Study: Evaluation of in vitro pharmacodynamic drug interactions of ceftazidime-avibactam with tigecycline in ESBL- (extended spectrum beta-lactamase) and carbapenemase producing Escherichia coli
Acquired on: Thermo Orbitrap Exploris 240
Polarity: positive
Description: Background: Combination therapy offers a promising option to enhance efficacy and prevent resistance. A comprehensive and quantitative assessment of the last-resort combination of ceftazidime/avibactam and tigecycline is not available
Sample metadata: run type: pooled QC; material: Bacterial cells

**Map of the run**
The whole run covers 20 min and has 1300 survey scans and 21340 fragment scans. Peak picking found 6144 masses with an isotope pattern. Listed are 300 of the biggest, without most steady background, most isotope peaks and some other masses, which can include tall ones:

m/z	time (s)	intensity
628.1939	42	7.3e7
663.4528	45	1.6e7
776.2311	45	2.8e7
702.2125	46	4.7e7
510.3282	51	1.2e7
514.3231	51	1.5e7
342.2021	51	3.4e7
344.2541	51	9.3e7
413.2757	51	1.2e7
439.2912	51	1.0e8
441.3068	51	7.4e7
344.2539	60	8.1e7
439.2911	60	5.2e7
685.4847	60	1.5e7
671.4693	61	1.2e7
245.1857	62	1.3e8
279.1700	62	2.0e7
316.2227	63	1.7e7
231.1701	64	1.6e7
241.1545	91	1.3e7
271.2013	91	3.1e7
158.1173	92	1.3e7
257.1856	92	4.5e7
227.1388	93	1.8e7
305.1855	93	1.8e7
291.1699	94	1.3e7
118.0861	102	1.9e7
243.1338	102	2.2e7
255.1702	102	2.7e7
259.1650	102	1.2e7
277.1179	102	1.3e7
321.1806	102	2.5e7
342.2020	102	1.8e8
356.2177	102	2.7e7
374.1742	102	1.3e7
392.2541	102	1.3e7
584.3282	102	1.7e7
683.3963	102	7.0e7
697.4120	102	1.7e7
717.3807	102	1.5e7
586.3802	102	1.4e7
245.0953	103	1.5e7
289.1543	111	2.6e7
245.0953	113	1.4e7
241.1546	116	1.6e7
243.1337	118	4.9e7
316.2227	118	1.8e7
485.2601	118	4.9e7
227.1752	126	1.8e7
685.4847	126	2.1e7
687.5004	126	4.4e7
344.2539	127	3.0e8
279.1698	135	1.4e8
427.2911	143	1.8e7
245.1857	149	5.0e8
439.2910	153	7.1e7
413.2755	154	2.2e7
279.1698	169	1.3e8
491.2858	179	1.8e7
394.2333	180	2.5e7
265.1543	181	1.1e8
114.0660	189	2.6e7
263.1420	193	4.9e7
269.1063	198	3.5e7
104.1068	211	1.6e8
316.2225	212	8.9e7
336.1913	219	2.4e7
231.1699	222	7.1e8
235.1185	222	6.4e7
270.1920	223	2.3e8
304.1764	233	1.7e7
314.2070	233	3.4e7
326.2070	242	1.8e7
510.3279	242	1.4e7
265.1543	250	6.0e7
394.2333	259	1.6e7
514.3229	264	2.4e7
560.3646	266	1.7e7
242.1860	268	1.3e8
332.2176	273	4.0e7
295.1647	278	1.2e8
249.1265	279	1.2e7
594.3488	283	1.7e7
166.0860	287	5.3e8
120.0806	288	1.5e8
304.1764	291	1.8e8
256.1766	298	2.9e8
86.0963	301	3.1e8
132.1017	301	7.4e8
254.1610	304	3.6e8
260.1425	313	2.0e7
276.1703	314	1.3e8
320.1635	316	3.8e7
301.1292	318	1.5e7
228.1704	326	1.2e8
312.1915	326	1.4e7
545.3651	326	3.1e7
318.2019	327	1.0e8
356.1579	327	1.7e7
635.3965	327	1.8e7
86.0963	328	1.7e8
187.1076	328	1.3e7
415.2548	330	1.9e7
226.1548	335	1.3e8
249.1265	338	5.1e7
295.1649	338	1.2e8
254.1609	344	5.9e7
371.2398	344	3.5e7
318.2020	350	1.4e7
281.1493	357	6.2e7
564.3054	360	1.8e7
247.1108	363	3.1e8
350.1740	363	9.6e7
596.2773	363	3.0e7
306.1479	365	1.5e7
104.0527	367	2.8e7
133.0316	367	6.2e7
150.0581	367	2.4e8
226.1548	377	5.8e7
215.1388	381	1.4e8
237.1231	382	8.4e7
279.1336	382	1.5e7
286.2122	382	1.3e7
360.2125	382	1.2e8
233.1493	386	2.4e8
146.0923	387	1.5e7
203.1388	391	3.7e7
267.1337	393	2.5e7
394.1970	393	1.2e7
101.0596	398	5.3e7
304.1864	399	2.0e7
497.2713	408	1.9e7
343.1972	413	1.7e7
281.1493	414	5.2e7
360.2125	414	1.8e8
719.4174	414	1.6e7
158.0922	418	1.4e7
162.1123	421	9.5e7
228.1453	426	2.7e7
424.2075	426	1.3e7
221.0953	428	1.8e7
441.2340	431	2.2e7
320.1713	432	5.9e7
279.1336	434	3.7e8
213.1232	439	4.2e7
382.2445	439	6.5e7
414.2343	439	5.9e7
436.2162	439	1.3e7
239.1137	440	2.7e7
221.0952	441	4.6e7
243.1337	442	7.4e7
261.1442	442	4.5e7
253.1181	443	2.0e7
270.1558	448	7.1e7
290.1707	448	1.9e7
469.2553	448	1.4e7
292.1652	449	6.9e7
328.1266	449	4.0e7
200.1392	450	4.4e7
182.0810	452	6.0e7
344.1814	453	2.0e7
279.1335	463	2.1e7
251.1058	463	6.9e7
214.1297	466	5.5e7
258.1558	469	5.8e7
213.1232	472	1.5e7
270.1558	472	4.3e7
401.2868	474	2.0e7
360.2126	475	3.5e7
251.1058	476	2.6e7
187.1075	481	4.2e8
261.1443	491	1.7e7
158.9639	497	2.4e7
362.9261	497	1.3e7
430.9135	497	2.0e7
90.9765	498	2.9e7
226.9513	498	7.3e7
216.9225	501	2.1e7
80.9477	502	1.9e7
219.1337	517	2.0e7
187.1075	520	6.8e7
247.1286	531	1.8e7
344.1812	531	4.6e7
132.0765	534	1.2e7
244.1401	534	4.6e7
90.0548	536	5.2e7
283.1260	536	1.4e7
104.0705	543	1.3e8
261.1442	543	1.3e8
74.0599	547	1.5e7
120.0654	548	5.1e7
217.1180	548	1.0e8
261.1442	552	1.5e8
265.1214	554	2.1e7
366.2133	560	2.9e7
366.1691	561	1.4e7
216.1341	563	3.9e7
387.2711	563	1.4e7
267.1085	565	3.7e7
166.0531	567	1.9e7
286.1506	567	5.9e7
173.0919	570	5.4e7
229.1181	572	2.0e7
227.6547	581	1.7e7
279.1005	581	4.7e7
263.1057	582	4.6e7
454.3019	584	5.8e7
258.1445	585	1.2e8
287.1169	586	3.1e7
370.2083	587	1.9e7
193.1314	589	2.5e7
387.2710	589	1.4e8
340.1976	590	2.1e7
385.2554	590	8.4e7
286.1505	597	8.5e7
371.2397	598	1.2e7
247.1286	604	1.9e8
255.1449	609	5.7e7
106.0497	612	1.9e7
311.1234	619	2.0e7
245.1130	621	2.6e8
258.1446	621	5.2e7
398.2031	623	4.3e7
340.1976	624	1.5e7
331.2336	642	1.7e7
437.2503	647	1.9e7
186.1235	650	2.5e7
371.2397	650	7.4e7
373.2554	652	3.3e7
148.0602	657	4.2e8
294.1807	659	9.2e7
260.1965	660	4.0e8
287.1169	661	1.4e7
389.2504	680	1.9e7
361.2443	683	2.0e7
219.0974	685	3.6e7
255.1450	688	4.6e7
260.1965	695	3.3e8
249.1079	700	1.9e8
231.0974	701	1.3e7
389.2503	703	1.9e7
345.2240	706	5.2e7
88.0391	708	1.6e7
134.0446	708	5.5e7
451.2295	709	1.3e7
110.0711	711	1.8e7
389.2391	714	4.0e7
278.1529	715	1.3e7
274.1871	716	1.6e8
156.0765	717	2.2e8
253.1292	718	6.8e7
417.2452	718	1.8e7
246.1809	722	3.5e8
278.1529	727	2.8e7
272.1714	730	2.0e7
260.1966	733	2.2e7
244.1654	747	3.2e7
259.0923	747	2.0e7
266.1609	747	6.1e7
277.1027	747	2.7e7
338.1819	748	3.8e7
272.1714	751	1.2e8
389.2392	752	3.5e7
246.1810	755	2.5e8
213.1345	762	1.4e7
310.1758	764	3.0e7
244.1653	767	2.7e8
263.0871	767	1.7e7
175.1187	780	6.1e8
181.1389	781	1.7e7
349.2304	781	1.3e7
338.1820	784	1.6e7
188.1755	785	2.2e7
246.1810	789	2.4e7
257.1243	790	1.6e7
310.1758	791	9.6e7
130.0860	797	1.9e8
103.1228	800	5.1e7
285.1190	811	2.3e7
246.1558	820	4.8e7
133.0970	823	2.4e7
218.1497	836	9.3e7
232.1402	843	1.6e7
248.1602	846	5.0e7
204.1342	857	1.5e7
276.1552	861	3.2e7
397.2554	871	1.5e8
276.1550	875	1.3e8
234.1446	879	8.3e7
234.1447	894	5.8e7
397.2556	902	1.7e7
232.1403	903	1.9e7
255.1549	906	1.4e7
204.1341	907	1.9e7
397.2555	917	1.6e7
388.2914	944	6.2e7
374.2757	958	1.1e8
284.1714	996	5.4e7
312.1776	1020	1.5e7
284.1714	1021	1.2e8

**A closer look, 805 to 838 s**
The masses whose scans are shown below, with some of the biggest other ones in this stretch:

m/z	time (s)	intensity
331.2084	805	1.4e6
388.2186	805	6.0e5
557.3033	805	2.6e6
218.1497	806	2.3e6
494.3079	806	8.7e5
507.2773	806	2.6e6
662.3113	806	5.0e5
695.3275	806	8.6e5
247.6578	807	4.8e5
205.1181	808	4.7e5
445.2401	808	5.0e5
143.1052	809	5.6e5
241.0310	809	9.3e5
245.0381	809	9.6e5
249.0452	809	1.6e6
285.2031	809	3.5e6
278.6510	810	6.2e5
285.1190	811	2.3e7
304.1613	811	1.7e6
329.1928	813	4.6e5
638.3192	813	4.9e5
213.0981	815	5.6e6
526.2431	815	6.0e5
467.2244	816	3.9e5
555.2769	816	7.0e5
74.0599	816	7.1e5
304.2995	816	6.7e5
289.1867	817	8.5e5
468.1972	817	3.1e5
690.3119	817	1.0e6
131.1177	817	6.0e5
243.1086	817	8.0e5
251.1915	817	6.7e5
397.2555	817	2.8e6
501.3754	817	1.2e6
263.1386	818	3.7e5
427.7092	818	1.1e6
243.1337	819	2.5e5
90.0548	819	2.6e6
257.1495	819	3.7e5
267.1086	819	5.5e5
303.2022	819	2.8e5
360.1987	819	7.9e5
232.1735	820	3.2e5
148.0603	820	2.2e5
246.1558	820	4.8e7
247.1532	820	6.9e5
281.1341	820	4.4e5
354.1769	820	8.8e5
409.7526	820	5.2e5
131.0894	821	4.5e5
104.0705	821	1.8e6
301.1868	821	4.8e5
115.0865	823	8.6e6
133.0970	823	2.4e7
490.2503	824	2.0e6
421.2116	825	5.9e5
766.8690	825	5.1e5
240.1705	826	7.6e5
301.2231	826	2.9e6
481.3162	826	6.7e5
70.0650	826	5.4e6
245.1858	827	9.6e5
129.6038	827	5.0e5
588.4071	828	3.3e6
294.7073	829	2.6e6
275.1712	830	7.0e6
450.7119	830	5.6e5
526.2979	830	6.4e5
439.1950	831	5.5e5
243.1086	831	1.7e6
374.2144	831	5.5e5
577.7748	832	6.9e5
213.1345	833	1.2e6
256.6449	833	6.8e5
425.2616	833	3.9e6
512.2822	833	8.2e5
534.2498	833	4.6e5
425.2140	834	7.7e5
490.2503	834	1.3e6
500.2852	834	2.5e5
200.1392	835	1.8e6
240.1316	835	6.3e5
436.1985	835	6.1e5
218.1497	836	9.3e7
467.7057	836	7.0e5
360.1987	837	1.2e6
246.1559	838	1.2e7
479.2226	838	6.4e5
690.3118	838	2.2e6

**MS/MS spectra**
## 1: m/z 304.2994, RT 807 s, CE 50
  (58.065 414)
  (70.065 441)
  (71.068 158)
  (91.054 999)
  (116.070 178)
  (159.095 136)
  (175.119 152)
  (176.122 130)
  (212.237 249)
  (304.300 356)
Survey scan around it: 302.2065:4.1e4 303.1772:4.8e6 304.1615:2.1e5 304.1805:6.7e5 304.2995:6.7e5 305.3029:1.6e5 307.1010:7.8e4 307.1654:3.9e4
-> The ion is C21H38N+. (p = 0.97) Class: Benzene and substituted derivatives. A better scan would help confirm this. The spectrum may be mixed.
Peak formulas, by exact mass: 58.065: C3H8N+; 70.065: C4H8N+; 91.054: C7H7+; 212.237: C14H30N+ (loss of C7H8); 304.300: C21H38N+ (precursor)

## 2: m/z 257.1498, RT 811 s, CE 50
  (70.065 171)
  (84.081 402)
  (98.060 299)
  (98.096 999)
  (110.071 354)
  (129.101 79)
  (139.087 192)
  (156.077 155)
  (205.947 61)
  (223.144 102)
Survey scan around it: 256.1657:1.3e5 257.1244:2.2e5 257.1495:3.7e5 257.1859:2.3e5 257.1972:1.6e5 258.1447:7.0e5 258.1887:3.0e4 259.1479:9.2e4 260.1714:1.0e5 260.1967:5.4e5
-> Likely formula C12H20N2O4 ([M+H]+, ion C12H21N2O4+). (p = 0.71) Class: Carboxylic acids and derivatives. The spectrum may be mixed.
Peak formulas, by exact mass: 70.065: C4H8N+ (loss of C8H13NO4); 84.081: C5H10N+ (loss of C7H11NO4); 98.060: C5H8NO+ (loss of C7H13NO3); 98.096: C6H12N+ (loss of C6H9NO4); 129.101: C6H13N2O+ (loss of C6H8O3); 139.087: C7H11N2O+ (loss of C5H10O3)
Chance of each structure for C12H20N2O4 [M+H]+: CCC(C)C(NC(=O)CN1CCCC1=O)C(=O)O: 10%; CC(C)CC(NC(=O)C1CCCN1C=O)C(=O)O (in silico): 6%; CCC(C)C(NC(=O)C1CCCN1C=O)C(=O)O (in silico): 5%; CC(C)CC(NC(=O)CN1CCCC1=O)C(=O)O: 3%; other: 76%

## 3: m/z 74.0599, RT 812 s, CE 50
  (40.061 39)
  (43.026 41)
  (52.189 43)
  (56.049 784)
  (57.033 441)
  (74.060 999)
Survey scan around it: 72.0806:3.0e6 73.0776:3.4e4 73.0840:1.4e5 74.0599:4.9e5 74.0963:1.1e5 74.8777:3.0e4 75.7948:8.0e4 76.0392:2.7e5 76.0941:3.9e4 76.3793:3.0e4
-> The ion is C3H8NO+. Possibly formed in the source. (p = 1.00).
Peak formulas, by exact mass: 56.049: C3H6N+ (loss of H2O); 57.033: C3H5O+ (loss of NH3); 74.060: C3H8NO+ (precursor)

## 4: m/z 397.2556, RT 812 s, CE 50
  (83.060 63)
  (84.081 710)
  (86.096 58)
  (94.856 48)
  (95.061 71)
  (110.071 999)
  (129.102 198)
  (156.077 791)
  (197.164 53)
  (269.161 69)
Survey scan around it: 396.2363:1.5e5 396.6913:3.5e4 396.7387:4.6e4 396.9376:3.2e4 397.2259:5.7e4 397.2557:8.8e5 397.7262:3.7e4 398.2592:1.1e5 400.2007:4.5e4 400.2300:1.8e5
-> [M+H]+ of C18H32N6O4; a weak lead is CC(C)CC(NC(=O)C(Cc1cnc[nH]1)NC(=O)C(N)CCCCN)C(=O)O or something close to it. (p = 0.52).
Peak formulas, by exact mass: 83.060: C4H7N2+; 84.081: C5H10N+; 86.096: C5H12N+; 95.061: C5H7N2+; 110.071: C5H8N3+; 129.102: C6H13N2O+; 156.077: C6H10N3O2+; 197.164: C11H21N2O+; 269.161: C12H21N4O3+ (loss of C6H12N2O)

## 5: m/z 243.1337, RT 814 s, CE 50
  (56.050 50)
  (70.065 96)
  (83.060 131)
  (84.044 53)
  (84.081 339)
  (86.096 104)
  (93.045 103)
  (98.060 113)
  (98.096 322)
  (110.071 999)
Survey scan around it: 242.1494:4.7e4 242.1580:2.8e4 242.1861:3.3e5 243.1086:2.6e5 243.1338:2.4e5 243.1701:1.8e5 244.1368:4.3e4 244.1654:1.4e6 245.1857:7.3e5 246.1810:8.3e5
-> The ion is C11H19N2O4+. A better scan would help confirm this. (p = 0.96) The spectrum may be mixed.
Peak formulas, by exact mass: 56.050: C3H6N+ (loss of C8H13NO4); 70.065: C4H8N+ (loss of C7H11NO4); 83.060: C4H7N2+ (loss of C7H12O4); 84.044: C4H6NO+ (loss of C7H13NO3); 84.081: C5H10N+ (loss of C6H9NO4); 86.096: C5H12N+ (loss of C6H7NO4); 93.045: C5H5N2+ (loss of C6H14O4); 98.060: C5H8NO+ (loss of C6H11NO3); 98.096: C6H12N+ (loss of C5H7NO4)

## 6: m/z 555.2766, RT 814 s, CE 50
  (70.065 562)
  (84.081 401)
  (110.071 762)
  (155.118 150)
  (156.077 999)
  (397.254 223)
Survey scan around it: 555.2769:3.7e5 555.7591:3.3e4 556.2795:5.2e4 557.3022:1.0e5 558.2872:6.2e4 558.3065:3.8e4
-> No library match. Ranked ion formulas (unconfirmed): C24H39N6O9+, score 0.18. By mass alone: 156.077 C6H10N3O2+, 155.118 C8H15N2O+, 110.071 C5H8N3+, 84.081 C5H10N+, 70.065 C4H8N+.

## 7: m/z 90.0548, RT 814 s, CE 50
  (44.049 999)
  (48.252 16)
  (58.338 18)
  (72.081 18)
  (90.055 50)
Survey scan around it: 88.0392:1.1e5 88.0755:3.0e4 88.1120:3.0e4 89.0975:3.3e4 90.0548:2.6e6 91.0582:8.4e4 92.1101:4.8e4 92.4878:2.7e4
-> [M+H]+ of C3H7NO2; best candidate, uncertain: Alanine, CC(N)C(=O)O. (p = 0.51). Class: Carboxylic acids and derivatives.
Peak formulas, by exact mass: 44.049: C2H6N+ (loss of CH2O2); 90.055: C3H8NO2+ (precursor)
Chance of each structure for C3H7NO2 [M+H]+: Alanine, CC(N)C(=O)O: 51%; Sarcosine, CNCC(=O)O: 13%; other: 36%

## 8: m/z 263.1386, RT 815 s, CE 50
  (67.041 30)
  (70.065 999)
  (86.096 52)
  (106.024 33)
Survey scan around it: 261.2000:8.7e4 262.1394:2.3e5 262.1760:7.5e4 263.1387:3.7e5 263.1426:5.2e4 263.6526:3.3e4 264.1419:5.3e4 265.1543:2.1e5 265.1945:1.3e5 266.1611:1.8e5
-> Best ion formula, uncertain: C14H19N2O3+. (p = 0.51).
Peak formulas, by exact mass: 70.065: C4H8N+ (loss of C10H11NO3); 86.096: C5H12N+ (loss of C9H7NO3)
Chance of each structure for C14H18N2O3 [M+H]+: Prolylyphenylalanine, O=C(O)C(Cc1ccccc1)NC(=O)C1CCCN1: 28%; other: 72%

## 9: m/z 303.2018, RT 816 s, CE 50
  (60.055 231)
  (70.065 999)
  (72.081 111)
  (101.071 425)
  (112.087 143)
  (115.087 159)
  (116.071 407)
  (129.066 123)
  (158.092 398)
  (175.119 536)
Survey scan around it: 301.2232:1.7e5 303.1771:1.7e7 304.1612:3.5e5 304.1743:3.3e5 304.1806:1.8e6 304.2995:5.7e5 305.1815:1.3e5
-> Likely formula C13H26N4O4 ([M+H]+, ion C13H27N4O4+). (p = 0.83) The spectrum may be mixed.
Peak formulas, by exact mass: 70.065: C4H8N+; 72.081: C4H10N+; 101.071: C4H9N2O+; 112.087: C5H10N3+ (loss of C8H17NO4); 115.087: C5H11N2O+ (loss of C8H16N2O3); 116.071: C5H10NO2+ (loss of C8H17N3O2); 129.066: C5H9N2O2+ (loss of C8H18N2O2); 158.092: C6H12N3O2+ (loss of C7H15NO2); 175.119: C6H15N4O2+ (loss of C7H12O2)

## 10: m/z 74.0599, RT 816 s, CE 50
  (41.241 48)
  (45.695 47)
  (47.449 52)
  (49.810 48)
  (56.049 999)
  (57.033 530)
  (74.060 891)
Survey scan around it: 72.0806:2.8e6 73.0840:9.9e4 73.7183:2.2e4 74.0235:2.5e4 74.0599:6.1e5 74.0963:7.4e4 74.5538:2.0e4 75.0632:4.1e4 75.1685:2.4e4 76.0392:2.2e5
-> The ion is C3H8NO+. Possibly formed in the source. (p = 1.00).
Peak formulas, by exact mass: 56.049: C3H6N+ (loss of H2O); 57.033: C3H5O+ (loss of NH3); 74.060: C3H8NO+ (precursor)

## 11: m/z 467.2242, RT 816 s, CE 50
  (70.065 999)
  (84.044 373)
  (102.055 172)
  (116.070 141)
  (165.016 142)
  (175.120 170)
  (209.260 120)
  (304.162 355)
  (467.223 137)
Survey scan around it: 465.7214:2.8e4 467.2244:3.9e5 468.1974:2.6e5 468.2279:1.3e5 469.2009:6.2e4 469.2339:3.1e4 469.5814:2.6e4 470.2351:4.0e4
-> [M+H]+ of C20H30N6O7; a weak lead is Arg-Glu-Tyr, NC(N)=NCCCC(N)C(=O)NC(CCC(=O)O)C(=O)NC(Cc1ccc(O)cc1)C(=O)O or something close to it. (p = 0.52). Class: Polypeptides. A better scan would help confirm this.
Peak formulas, by exact mass: 70.065: C4H8N+; 84.044: C4H6NO+; 102.055: C4H8NO2+; 116.070: C5H10NO2+; 175.120: C6H15N4O2+; 304.162: C11H22N5O5+ (loss of C9H9NO2); 467.223: C20H31N6O7+ (precursor)
Chance of each structure for C20H30N6O7 [M+H]+: Arg-Glu-Tyr, NC(N)=NCCCC(N)C(=O)NC(CCC(=O)O)C(=O)NC(Cc1ccc(O)cc1)C(=O)O: 21%; Glu-Arg-Tyr, NC(N)=NCCCC(NC(=O)C(N)CCC(=O)O)C(=O)NC(Cc1ccc(O)cc1)C(=O)O: 3%; other: 76%

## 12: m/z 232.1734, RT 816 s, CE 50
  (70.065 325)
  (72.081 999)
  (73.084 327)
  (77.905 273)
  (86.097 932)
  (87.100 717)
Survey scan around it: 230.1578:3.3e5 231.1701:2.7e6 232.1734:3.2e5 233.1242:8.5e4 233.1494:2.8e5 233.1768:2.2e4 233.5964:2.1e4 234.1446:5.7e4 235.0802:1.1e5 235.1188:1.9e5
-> [M+H]+ of C11H22N2O3; a weak lead is ValylIsoleucine, CCC(C)C(NC(=O)C(N)C(C)C)C(=O)O or something close to it. (p = 0.51) Class: Carboxylic acids and derivatives. The selected precursor is its M+1 isotope peak.

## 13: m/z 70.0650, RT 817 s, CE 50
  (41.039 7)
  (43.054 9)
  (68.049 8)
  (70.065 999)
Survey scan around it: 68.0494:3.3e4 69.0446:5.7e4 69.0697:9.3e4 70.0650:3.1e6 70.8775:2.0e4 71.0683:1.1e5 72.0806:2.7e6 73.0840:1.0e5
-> The ion is C4H8N+. (p = 0.99).
Peak formulas, by exact mass: 41.039: C3H5+ (loss of CH3N); 43.054: C3H7+ (loss of HCN); 70.065: C4H8N+ (precursor)

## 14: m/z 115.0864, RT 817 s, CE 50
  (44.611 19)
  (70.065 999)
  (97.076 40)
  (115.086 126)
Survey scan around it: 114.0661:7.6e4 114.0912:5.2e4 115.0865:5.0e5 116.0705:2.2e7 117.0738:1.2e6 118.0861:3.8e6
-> The ion is C5H11N2O+. (p = 1.00). Class: Carboxylic acids and derivatives.
Peak formulas, by exact mass: 70.065: C4H8N+ (loss of CH3NO); 97.076: C5H9N2+ (loss of H2O); 115.086: C5H11N2O+ (precursor)
Chance of each structure: 3-aminopiperidin-2-one, NC1CCCNC1=O as [M+H]+: 27%; Ornithine, NCCCC(N)C(=O)O as [M+H-H2O]+: 27%; prolinamide, NC(=O)C1CCCN1 as [M+H]+: 7%; other: 39%

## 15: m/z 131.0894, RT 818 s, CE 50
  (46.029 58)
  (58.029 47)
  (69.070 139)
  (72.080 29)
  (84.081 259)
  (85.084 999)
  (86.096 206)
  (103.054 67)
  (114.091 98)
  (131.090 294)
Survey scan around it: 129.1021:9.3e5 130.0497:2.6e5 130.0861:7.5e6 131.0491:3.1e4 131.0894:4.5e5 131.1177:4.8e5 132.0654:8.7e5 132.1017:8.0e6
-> The ion is C6H12NO2+. The selected precursor is its M+1 isotope peak. The spectrum may be mixed.

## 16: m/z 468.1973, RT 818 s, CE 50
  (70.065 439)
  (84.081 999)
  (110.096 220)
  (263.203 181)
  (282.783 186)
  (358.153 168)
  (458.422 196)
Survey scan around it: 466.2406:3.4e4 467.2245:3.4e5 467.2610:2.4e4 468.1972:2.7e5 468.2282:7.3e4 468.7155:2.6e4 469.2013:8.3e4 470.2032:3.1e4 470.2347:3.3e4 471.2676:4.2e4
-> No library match. Ranked ion formulas (unconfirmed): C21H30N3O9+, score 0.30. By mass alone: 110.096 C7H12N+, 84.081 C5H10N+, 70.065 C4H8N+.

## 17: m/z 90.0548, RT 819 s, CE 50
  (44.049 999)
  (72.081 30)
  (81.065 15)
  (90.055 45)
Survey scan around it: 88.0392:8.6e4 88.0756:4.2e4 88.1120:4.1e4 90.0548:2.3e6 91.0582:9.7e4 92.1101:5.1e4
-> Likely formula C3H7NO2 ([M+H]+, ion C3H8NO2+). (p = 0.76).
Peak formulas, by exact mass: 44.049: C2H6N+ (loss of CH2O2); 90.055: C3H8NO2+ (precursor)
Chance of each structure for C3H7NO2 [M+H]+: Alanine, CC(N)C(=O)O: 34%; beta-Alanine, NCCC(=O)O: 4%; Sarcosine, CNCC(=O)O: 4%; other: 58%

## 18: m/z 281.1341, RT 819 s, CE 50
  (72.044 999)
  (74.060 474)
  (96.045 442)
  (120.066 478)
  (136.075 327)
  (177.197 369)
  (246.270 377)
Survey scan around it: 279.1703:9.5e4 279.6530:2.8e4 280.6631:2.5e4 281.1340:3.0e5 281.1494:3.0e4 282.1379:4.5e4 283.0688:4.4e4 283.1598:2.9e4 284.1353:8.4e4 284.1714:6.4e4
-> Best ion formula, uncertain: C10H21N2O7+. A better scan would help confirm this. (p = 0.80).
Peak formulas, by exact mass: 72.044: C3H6NO+; 74.060: C3H8NO+; 96.045: C5H6NO+; 120.066: C4H10NO3+ (loss of C6H11NO4); 136.075: C8H10NO+
Chance of each structure for C10H20N2O7 [M+H]+: CC(O)C(N)C(=O)OC1OC(CO)C(O)C(O)C1N: 11%; other: 89%

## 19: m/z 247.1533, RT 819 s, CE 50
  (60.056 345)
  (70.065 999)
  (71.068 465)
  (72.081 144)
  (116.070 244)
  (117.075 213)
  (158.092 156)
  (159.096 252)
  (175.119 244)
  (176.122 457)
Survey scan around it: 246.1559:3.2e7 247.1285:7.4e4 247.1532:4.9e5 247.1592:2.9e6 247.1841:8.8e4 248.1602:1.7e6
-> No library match. No formula scored well. By mass alone: 72.081 C4H10N+, 70.065 C4H8N+. The spectrum may be mixed.

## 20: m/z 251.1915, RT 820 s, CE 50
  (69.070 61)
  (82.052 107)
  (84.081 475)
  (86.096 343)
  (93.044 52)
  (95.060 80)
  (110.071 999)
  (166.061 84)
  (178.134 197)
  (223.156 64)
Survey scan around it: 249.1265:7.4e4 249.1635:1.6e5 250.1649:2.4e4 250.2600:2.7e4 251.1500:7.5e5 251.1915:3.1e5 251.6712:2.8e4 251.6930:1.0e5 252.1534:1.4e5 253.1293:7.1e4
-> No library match. No formula scored well. By mass alone: 86.096 C5H12N+. The spectrum may be mixed.

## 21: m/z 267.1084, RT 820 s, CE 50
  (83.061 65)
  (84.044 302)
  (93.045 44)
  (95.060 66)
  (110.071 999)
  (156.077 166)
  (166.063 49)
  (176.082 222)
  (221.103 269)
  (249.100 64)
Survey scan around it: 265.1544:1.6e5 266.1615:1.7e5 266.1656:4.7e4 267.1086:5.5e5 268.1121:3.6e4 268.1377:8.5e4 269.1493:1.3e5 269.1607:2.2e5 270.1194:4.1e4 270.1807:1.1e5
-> [M+H]+ of C11H14N4O4; a weak lead is O=C1CCC(C(=O)NC(Cc2cnc[nH]2)C(=O)O)N1 or something close to it. (p = 0.52).
Peak formulas, by exact mass: 83.061: C4H7N2+ (loss of C7H8N2O4); 84.044: C4H6NO+ (loss of C7H9N3O3); 93.045: C5H5N2+ (loss of C6H10N2O4); 95.060: C5H7N2+ (loss of C6H8N2O4); 110.071: C5H8N3+ (loss of C6H7NO4); 156.077: C6H10N3O2+ (loss of C5H5NO2); 176.082: C9H10N3O+ (loss of C2H5NO3); 221.103: C10H13N4O2+ (loss of CH2O2)
Chance of each structure for C11H14N4O4 [M+H]+: O=C1CCC(C(=O)NC(Cc2cnc[nH]2)C(=O)O)N1: 37%; other: 63%

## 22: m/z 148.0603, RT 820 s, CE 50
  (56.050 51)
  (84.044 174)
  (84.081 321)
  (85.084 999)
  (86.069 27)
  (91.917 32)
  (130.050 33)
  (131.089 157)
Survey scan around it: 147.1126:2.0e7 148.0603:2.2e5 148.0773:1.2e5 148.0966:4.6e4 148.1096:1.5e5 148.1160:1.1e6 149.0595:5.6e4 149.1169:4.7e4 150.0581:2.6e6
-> The ion is C5H10NO4+. Possibly formed in the source. Much of the strong signal is not assigned to this ion. The spectrum may be mixed.

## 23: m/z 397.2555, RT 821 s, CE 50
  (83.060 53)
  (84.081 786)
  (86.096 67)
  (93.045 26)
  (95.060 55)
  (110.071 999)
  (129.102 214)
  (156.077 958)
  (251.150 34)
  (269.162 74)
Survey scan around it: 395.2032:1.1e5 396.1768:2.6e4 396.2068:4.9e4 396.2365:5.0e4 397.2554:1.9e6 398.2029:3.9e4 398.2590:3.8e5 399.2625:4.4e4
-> [M+H]+ of C18H32N6O4; a weak lead is CC(C)CC(NC(=O)C(Cc1cnc[nH]1)NC(=O)C(N)CCCCN)C(=O)O or something close to it. (p = 0.53).
Peak formulas, by exact mass: 83.060: C4H7N2+; 84.081: C5H10N+; 86.096: C5H12N+; 95.060: C5H7N2+; 110.071: C5H8N3+; 129.102: C6H13N2O+; 156.077: C6H10N3O2+

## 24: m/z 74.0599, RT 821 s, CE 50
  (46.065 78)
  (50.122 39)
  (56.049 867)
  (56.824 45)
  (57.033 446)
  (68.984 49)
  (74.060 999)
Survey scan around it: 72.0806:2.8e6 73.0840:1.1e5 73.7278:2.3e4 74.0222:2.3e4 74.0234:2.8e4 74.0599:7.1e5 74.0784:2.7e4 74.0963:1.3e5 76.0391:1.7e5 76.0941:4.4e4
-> Likely formula C3H7NO ([M+H]+, ion C3H8NO+). (p = 0.89).
Peak formulas, by exact mass: 46.065: C2H8N+ (loss of CO); 56.049: C3H6N+ (loss of H2O); 57.033: C3H5O+ (loss of NH3); 74.060: C3H8NO+ (precursor)
Chance of each structure for C3H7NO [M+H]+: Aminoacetone, CC(=O)CN: 39%; Propanamide, CCC(N)=O: 9%; 2-aminoprop-2-en-1-ol, C=C(N)CO: 3%; other: 49%

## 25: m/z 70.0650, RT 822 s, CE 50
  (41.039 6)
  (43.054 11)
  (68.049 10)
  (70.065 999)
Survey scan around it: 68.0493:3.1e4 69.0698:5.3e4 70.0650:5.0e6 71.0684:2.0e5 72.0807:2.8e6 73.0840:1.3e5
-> The ion is C4H8N+. (p = 0.99).
Peak formulas, by exact mass: 41.039: C3H5+ (loss of CH3N); 43.054: C3H7+ (loss of HCN); 70.065: C4H8N+ (precursor)

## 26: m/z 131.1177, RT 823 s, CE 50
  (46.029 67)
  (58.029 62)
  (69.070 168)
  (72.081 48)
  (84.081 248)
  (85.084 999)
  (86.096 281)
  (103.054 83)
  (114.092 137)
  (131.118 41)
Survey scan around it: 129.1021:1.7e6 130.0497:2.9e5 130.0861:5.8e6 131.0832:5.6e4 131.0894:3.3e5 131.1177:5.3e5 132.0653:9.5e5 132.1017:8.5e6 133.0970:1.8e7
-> The ion is C6H15N2O+.

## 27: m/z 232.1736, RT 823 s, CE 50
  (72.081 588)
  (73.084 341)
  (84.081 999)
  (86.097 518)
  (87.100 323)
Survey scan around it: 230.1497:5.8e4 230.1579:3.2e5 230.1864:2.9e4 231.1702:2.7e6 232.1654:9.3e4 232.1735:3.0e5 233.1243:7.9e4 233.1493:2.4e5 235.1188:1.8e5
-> [M+H]+ of C11H22N2O3; a weak lead is ValylIsoleucine, CCC(C)C(NC(=O)C(N)C(C)C)C(=O)O or something close to it. (p = 0.51) Class: Carboxylic acids and derivatives. The selected precursor is its M+1 isotope peak.

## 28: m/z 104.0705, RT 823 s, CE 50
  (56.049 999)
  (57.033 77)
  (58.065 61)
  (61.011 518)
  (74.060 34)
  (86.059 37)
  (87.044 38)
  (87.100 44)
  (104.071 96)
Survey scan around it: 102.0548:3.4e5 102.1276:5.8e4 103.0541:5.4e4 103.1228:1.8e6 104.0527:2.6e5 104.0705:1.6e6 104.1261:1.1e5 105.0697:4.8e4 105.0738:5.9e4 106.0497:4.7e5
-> Likely formula C4H9NO2 ([M+H]+, ion C4H10NO2+). (p = 0.86).
Peak formulas, by exact mass: 56.049: C3H6N+ (loss of CH4O2); 57.033: C3H5O+ (loss of CH5NO); 58.065: C3H8N+ (loss of CH2O2); 104.071: C4H10NO2+ (precursor)
Chance of each structure for C4H9NO2 [M+H]+: (3-aminooxetan-3-yl)methanol, NC1(CO)COC1: 11%; other: 89%

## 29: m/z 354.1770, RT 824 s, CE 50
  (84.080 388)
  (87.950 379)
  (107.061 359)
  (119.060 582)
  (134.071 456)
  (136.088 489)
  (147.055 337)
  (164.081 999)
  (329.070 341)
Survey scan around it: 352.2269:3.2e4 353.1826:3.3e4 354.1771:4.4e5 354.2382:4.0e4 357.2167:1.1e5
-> Likely formula C15H23N5O5 ([M+H]+, ion C15H24N5O5+). (p = 0.73).
Peak formulas, by exact mass: 84.080: C5H10N+; 107.061: C6H7N2+; 119.060: C7H7N2+; 134.071: C7H8N3+; 136.088: C7H10N3+; 147.055: C8H7N2O+; 164.081: C8H10N3O+ (loss of C7H14N2O4)

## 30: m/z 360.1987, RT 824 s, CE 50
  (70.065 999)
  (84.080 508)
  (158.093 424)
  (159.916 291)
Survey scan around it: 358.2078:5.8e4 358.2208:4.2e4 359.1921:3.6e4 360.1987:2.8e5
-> Likely formula C13H25N7O5 ([M+H]+, ion C13H26N7O5+). (p = 0.90). Class: Polypeptides. A better scan would help confirm this.
Peak formulas, by exact mass: 70.065: C4H8N+; 84.080: C5H10N+; 158.093: C6H12N3O2+

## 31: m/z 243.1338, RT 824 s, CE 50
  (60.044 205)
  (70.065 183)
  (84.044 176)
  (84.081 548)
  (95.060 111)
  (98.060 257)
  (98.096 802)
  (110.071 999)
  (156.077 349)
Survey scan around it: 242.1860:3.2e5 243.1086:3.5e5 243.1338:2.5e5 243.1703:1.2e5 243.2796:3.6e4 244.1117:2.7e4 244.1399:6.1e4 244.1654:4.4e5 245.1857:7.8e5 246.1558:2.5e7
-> The ion is C11H19N2O4+. A better scan would help confirm this. (p = 0.97) The spectrum may be mixed.
Peak formulas, by exact mass: 60.044: C2H6NO+ (loss of C9H13NO3); 70.065: C4H8N+ (loss of C7H11NO4); 84.044: C4H6NO+ (loss of C7H13NO3); 84.081: C5H10N+ (loss of C6H9NO4); 95.060: C5H7N2+ (loss of C6H12O4); 98.060: C5H8NO+ (loss of C6H11NO3); 98.096: C6H12N+ (loss of C5H7NO4)

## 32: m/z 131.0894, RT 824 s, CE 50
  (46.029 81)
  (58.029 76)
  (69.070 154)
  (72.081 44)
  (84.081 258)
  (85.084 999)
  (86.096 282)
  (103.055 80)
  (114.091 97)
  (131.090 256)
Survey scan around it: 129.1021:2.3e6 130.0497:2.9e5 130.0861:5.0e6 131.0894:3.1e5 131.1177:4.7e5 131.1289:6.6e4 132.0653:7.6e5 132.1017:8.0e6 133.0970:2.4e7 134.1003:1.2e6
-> The ion is C6H12NO2+. The selected precursor is its M+1 isotope peak. The spectrum may be mixed.

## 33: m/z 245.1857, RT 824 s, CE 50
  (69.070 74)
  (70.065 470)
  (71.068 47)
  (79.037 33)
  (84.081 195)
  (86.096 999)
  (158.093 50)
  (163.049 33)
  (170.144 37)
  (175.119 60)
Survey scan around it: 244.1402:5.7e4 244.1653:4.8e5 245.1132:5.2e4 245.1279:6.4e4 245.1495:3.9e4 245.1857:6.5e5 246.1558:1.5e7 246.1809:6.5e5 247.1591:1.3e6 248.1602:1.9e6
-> [M+H]+ of C12H24N2O3; a weak lead is H-Leu-Ile-OH, CCC(C)C(NC(=O)C(N)CC(C)C)C(=O)O or something close to it. (p = 0.56). Class: Carboxylic acids and derivatives.
Peak formulas, by exact mass: 69.070: C5H9+ (loss of C7H16N2O3); 70.065: C4H8N+ (loss of C8H17NO3); 84.081: C5H10N+ (loss of C7H15NO3); 86.096: C5H12N+ (loss of C7H13NO3)

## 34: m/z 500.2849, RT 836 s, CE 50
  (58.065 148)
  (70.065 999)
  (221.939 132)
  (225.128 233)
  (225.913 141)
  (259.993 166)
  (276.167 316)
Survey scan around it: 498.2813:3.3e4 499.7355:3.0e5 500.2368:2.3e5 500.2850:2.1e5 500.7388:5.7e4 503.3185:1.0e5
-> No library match. No formula scored well. By mass alone: 70.065 C4H8N+, 58.065 C3H8N+. The spectrum may be mixed.

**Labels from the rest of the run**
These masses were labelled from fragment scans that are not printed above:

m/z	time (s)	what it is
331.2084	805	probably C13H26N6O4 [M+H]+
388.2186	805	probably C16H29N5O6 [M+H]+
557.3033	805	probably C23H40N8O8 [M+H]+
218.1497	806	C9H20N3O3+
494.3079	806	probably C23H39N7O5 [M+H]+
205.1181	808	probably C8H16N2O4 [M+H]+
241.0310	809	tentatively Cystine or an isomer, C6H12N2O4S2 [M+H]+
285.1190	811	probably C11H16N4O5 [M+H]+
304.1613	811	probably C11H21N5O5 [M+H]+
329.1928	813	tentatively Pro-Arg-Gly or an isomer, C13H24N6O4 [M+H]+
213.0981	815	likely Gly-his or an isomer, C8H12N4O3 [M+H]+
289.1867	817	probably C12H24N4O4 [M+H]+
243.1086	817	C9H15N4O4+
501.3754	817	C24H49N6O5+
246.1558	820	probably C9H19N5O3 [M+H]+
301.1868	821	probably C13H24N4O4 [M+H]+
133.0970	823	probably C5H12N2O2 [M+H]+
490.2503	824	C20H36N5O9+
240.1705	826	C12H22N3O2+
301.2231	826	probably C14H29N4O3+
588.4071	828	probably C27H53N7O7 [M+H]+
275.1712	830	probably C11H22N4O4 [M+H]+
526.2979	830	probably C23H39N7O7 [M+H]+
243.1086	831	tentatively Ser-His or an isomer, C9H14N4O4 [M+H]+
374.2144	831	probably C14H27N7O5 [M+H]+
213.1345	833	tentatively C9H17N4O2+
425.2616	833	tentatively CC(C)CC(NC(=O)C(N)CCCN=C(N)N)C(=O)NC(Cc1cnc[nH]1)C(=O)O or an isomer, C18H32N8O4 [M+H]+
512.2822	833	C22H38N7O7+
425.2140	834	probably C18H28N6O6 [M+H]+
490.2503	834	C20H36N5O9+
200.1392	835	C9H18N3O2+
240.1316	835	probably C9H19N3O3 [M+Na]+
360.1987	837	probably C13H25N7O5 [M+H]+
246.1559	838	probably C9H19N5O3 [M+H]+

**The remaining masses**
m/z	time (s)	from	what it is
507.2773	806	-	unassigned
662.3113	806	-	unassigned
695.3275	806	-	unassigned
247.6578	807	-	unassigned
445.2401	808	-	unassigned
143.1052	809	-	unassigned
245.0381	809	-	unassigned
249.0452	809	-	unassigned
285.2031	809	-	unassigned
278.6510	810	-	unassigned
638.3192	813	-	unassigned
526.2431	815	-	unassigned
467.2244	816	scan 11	tentatively Arg-Glu-Tyr or an isomer, C20H30N6O7 [M+H]+
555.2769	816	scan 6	unassigned
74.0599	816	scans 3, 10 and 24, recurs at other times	probably C3H7NO [M+H]+ (perhaps background, or a peak's tail)
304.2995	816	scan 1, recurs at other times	probably C21H38N+ (the spectrum may be mixed) (perhaps background, or a peak's tail)
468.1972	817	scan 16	unassigned
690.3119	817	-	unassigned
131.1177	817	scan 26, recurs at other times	probably C6H15N2O+ (perhaps background, or a peak's tail)
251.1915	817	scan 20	unassigned
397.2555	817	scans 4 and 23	tentatively CC(C)CC(NC(=O)C(Cc1cnc[nH]1)NC(=O)C(N)CCCCN)C(=O)O or an isomer, C18H32N6O4 [M+H]+
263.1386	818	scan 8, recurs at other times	tentatively C14H19N2O3+ (perhaps background, or a peak's tail)
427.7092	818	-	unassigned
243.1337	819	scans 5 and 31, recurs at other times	probably C11H19N2O4+ (the spectrum may be mixed) (perhaps background, or a peak's tail)
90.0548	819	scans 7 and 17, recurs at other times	tentatively Alanine, C3H7NO2 [M+H]+ (perhaps background, or a peak's tail)
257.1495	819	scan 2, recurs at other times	probably C12H20N2O4 [M+H]+ (the spectrum may be mixed) (perhaps background, or a peak's tail)
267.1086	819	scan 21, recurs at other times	tentatively O=C1CCC(C(=O)NC(Cc2cnc[nH]2)C(=O)O)N1 or an isomer, C11H14N4O4 [M+H]+ (perhaps background, or a peak's tail)
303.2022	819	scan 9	probably C13H26N4O4 [M+H]+ (the spectrum may be mixed)
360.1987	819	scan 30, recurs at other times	probably C13H25N7O5 [M+H]+ (perhaps background, or a peak's tail)
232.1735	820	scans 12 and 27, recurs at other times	perhaps an isotope peak of C11H23N2O3+ (perhaps background, or a peak's tail)
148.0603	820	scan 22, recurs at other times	probably C5H10NO4+ (the spectrum may be mixed) (perhaps background, or a peak's tail)
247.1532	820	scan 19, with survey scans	probably an isotope peak of 246.1558
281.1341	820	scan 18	tentatively C10H21N2O7+
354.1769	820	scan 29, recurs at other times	probably C15H23N5O5 [M+H]+ (perhaps background, or a peak's tail)
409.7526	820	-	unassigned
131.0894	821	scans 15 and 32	perhaps an isotope peak of C6H12NO2+
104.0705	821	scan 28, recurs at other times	probably C4H9NO2 [M+H]+ (perhaps background, or a peak's tail)
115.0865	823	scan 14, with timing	probably [M+H-H2O]+ of the molecule that gives 133.0970 (C5H12N2O2)
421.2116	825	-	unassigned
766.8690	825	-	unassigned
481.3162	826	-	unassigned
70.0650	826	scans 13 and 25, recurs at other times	C4H8N+ (perhaps background, or a peak's tail)
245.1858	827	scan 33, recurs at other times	tentatively H-Leu-Ile-OH or an isomer, C12H24N2O3 [M+H]+ (perhaps background, or a peak's tail)
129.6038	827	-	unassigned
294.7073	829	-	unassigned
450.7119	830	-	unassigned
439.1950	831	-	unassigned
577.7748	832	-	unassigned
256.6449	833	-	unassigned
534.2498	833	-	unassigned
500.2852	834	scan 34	unassigned
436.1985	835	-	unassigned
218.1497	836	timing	probably [M+H]+ of the molecule that gives 240.1316 (C9H19N3O3)
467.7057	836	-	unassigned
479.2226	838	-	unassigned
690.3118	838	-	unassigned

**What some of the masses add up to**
- At 823 s, 2 masses probably come from one molecule, C5H12N2O2: 133.0970 [M+H]+ and 115.0865 [M+H-H2O]+.
- At 835 s, 2 masses probably come from one molecule, C9H19N3O3: 240.1316 [M+Na]+ and 218.1497 [M+H]+.